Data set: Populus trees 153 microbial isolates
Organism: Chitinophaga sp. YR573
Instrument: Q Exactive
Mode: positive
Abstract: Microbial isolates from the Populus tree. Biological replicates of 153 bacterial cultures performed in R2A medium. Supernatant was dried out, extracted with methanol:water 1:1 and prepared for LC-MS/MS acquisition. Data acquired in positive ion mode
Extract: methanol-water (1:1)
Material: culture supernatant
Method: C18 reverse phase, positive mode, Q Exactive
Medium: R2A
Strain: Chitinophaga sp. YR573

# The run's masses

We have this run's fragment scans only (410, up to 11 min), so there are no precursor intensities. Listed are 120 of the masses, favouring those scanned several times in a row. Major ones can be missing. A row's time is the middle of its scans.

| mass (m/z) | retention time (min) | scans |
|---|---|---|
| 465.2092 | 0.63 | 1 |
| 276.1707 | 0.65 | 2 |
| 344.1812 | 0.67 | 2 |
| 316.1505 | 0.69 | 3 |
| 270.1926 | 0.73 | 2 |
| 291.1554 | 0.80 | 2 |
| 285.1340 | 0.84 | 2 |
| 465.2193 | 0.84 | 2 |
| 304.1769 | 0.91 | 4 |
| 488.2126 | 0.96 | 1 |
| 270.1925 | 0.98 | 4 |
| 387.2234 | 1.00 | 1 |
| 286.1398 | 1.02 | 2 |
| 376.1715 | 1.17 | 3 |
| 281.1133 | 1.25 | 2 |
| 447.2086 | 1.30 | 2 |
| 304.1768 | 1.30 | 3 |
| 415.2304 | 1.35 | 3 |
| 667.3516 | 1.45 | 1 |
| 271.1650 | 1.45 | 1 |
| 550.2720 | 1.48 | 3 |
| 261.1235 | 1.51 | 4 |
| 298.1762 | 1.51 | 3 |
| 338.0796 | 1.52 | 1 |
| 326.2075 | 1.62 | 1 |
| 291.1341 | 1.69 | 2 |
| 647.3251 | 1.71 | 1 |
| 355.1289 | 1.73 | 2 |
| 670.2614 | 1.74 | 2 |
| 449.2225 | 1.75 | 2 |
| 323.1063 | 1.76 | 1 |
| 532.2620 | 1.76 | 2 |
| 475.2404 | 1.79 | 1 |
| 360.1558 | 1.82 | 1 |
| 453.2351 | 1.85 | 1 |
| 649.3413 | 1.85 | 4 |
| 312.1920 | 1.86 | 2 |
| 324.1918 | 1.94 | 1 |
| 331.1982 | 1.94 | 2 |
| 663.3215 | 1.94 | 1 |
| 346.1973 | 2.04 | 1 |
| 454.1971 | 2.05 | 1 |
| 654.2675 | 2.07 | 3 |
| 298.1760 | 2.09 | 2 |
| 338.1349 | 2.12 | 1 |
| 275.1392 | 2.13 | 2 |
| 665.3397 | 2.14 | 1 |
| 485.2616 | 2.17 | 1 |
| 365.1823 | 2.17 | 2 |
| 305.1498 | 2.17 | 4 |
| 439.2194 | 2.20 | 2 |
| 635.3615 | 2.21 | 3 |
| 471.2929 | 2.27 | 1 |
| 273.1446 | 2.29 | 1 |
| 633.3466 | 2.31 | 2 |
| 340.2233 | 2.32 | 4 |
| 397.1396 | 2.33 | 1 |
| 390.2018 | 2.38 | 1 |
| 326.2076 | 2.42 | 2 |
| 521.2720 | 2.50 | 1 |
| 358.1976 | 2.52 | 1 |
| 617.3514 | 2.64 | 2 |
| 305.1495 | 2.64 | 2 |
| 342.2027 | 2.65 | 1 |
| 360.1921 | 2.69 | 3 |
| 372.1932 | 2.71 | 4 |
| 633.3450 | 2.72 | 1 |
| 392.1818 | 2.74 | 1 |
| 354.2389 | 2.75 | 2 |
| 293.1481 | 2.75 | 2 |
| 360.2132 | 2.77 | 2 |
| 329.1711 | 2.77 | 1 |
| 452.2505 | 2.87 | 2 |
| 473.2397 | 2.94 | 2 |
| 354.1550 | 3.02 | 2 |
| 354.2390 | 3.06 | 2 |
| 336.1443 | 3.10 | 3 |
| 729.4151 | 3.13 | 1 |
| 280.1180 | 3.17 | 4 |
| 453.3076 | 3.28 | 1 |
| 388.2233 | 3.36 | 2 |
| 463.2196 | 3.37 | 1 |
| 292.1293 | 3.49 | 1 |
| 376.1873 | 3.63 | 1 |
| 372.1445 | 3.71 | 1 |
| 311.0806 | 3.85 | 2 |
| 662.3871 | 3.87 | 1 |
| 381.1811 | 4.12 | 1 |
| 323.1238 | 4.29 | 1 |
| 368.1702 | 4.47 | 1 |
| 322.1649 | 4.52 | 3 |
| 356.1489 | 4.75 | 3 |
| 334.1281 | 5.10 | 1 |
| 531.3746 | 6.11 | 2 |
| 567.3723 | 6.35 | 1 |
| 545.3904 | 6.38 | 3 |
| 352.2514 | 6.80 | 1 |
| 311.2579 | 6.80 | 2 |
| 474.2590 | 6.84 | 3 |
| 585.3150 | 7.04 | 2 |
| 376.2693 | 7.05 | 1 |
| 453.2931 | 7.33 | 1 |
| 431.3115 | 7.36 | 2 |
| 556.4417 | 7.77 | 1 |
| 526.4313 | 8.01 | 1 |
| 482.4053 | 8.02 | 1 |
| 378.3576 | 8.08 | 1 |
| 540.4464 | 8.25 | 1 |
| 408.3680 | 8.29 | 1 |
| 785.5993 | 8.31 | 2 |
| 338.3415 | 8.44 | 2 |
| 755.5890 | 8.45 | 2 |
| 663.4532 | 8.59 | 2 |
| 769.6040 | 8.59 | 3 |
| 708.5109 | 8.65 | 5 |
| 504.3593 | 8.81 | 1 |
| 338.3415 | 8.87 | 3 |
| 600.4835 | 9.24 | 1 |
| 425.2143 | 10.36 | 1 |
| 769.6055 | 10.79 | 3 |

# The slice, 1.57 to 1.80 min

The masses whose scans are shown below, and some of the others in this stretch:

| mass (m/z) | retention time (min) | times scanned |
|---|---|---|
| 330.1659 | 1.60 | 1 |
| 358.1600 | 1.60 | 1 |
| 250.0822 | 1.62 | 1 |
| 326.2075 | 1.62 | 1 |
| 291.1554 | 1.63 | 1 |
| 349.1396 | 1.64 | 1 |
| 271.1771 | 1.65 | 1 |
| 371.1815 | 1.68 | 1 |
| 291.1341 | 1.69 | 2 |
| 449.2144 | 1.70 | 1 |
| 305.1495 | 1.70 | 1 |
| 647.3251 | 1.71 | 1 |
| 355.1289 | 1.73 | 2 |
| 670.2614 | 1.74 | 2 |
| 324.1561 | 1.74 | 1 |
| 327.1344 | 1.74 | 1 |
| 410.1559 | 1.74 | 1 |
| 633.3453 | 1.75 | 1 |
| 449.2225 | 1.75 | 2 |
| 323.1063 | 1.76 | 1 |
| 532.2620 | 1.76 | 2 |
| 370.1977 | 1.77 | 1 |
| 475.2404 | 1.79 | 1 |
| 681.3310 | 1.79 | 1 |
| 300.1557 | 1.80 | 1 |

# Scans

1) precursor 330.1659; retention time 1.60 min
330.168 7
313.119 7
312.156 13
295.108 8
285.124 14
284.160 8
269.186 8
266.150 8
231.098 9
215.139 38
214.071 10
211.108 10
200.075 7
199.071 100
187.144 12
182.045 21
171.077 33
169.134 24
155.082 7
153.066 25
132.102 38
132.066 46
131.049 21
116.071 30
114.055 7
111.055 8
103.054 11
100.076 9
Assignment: Neutral losses: H2O to 312.156. C14H24N3O6+; most likely C14H23N3O6 as [M+H]+. No structure assigned.

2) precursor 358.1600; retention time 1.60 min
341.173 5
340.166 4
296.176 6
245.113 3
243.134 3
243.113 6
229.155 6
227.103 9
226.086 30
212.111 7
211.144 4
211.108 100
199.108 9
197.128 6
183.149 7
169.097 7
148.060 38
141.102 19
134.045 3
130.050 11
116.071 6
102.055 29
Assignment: C15H24N3O7+; most likely C15H23N3O7 as [M+H]+. No structure assigned.

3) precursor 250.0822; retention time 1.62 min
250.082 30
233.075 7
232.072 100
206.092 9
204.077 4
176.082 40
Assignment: C11H12N3O4+; most likely C11H11N3O4 as [M+H]+. No structure assigned.

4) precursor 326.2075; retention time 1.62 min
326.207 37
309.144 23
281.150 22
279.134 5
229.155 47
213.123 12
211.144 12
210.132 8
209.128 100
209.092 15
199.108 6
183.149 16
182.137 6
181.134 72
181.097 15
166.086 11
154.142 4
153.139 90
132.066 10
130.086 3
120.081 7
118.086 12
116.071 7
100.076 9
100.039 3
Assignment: C16H28N3O4+; most likely C16H27N3O4 as [M+H]+. No structure assigned.

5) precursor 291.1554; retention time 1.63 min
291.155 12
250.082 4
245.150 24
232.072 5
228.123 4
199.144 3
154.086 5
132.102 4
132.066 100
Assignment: C12H23N2O6+; most likely C12H22N2O6 as [M+H]+. No structure assigned.

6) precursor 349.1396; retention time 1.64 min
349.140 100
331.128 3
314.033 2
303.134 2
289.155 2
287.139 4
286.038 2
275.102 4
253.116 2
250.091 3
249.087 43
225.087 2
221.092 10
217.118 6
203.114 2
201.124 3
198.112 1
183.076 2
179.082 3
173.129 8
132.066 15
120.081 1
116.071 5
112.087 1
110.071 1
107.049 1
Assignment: C17H21N2O6+; most likely C17H20N2O6 as [M+H]+. No structure assigned.

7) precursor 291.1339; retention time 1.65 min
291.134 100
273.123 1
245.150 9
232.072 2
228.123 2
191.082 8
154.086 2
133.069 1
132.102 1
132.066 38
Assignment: C15H19N2O4+; most likely C15H18N2O4 as [M+H]+. No structure assigned.

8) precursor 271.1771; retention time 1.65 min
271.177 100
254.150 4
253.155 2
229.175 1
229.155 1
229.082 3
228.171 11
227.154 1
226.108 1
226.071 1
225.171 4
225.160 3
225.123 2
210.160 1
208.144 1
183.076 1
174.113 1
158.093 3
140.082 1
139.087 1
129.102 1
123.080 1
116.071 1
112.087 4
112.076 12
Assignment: Best ion formula, uncertain: C12H23N4O3+.

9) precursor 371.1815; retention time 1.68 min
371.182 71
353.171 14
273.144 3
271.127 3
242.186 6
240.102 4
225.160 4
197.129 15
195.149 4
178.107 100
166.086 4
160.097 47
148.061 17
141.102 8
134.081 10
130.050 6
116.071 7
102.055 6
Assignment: Best ion formula, uncertain: C17H27N2O7+.

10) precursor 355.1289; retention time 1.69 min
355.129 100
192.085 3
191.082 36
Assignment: Candidate ion formulas, none certain: C11H23N4O7S+, score 0.33.

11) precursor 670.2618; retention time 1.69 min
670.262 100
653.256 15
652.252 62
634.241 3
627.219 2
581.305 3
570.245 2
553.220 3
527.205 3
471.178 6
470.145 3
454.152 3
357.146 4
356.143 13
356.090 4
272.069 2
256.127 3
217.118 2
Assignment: Neutral losses: H2O to 652.252. Candidate ion formulas, none certain: C33H40N3O12+, score 0.18.

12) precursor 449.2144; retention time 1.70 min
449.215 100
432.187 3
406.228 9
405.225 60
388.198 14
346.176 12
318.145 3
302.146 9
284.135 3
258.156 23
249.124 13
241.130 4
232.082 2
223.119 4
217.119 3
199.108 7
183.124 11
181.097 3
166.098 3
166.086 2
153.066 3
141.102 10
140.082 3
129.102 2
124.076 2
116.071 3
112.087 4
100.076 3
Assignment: C20H29N6O6+; most likely C20H28N6O6 as [M+H]+. No structure assigned.

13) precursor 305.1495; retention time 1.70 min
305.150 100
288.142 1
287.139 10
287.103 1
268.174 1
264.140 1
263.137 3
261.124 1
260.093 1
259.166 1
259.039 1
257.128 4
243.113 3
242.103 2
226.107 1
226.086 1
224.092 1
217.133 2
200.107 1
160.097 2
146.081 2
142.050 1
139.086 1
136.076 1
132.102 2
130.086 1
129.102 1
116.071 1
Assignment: Best ion formula, uncertain: C16H21N2O4+.
Possible structures for C16H20N2O4 [M+H]+ (probability):
  0.13 OCC1C(O)C(O)C(O)c2nc(CCc3ccccc3)cn21
  0.87 not listed

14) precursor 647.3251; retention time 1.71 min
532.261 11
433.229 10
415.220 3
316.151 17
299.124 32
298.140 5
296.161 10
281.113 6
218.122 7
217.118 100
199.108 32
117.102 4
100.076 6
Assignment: Fragments with one fitting formula: 100.076 C5H10NO+.

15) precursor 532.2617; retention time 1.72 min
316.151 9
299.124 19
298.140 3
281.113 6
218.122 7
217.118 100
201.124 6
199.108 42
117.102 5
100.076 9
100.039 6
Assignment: C22H38N5O10+; most likely C22H37N5O10 as [M+H]+. No structure assigned. This scan alone may not settle the call.

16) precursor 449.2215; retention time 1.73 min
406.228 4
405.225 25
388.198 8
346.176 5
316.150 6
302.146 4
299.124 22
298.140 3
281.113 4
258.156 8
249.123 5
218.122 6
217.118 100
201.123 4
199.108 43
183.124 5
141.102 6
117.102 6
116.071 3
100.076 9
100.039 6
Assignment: Fragments with one fitting formula: 141.102 C7H13N2O+, 117.102 C5H13N2O+, 100.076 C5H10NO+, 100.039 C4H6NO2+.

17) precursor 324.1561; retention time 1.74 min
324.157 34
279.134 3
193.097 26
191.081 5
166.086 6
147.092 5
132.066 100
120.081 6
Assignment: Best ion formula, uncertain: C15H22N3O5+.

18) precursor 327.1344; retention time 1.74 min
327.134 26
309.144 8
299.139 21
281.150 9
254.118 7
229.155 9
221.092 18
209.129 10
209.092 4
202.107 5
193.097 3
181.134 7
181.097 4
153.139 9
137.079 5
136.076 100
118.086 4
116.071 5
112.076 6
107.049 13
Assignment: Neutral losses: CO to 299.139. [M+H]+ of C18H18N2O4; a weak lead is O=C1NC(Cc2ccc(O)cc2)C(=O)NC1Cc1ccc(O)cc1 or something close to it.

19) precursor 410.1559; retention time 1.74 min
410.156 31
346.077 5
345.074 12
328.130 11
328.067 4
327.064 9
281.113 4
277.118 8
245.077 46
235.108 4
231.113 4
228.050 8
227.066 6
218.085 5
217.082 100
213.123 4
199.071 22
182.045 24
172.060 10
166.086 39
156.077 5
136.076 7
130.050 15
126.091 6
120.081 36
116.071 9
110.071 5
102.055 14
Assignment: C18H24N3O8+; most likely C18H23N3O8 as [M+H]+. No structure assigned.
Possible structures for C18H23N3O8 [M+H]+ (probability):
  0.46 Asp-Glu-Phe, NC(CC(=O)O)C(=O)NC(CCC(=O)O)C(=O)NC(Cc1ccccc1)C(=O)O
  0.54 not listed

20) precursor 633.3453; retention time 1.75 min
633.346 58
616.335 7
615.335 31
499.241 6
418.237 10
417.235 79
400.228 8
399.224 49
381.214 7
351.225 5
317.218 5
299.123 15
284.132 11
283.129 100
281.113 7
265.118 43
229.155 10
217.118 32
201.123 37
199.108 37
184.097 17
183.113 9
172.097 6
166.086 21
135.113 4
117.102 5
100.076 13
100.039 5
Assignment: C27H49N6O11+; most likely C27H48N6O11 as [M+H]+. No structure assigned. Likely class: Macrolactams.

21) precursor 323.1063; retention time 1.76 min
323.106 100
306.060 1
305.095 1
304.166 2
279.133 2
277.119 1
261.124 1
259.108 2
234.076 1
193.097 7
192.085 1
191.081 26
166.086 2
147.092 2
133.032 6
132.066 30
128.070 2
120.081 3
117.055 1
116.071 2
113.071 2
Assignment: Fragments with one fitting formula: 147.092 C9H11N2+, 132.066 C5H10NO3+, 120.081 C8H10N+, 116.071 C5H10NO2+, 113.071 C5H9N2O+. Candidate ion formulas, none certain: C15H19N2O4S+, score 0.80. The first would be C15H18N2O4S as [M+H]+.

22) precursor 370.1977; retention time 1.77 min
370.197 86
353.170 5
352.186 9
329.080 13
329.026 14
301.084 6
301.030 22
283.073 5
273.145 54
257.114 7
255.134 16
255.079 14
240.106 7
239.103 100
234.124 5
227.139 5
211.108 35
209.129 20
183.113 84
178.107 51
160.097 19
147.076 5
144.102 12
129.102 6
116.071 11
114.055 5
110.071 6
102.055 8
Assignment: C17H28N3O6+; most likely C17H27N3O6 as [M+H]+. No structure assigned.

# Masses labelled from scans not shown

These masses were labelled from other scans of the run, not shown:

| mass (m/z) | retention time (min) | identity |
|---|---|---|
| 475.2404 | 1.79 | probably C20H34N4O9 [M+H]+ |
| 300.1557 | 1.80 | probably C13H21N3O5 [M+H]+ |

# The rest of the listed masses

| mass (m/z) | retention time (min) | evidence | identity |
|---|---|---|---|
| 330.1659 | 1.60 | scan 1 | probably C14H23N3O6 [M+H]+ |
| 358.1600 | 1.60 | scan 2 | probably C15H23N3O7 [M+H]+ |
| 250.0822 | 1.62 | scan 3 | probably C11H11N3O4 [M+H]+ |
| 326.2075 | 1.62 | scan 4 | probably C16H27N3O4 [M+H]+ |
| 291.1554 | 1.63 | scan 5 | probably C12H22N2O6 [M+H]+ |
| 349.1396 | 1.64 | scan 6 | probably C17H20N2O6 [M+H]+ |
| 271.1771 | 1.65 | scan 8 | tentatively C12H23N4O3+ |
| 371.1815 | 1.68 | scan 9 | tentatively C17H27N2O7+ |
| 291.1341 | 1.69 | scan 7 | probably C15H18N2O4 [M+H]+ |
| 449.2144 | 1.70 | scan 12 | probably C20H28N6O6 [M+H]+ |
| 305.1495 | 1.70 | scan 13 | tentatively C16H21N2O4+ |
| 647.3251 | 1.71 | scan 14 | no label |
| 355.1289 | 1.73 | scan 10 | no label |
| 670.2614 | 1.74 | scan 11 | no label |
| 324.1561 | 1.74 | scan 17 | tentatively C15H22N3O5+ |
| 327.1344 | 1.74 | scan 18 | tentatively O=C1NC(Cc2ccc(O)cc2)C(=O)NC1Cc1ccc(O)cc1 or an isomer, C18H18N2O4 [M+H]+ |
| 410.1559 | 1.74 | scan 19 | probably C18H23N3O8 [M+H]+ |
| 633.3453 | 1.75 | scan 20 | probably C27H48N6O11 [M+H]+ |
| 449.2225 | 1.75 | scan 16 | no label |
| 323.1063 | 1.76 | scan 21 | no label |
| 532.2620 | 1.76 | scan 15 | probably C22H37N5O10 [M+H]+ |
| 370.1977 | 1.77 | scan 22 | probably C17H27N3O6 [M+H]+ |
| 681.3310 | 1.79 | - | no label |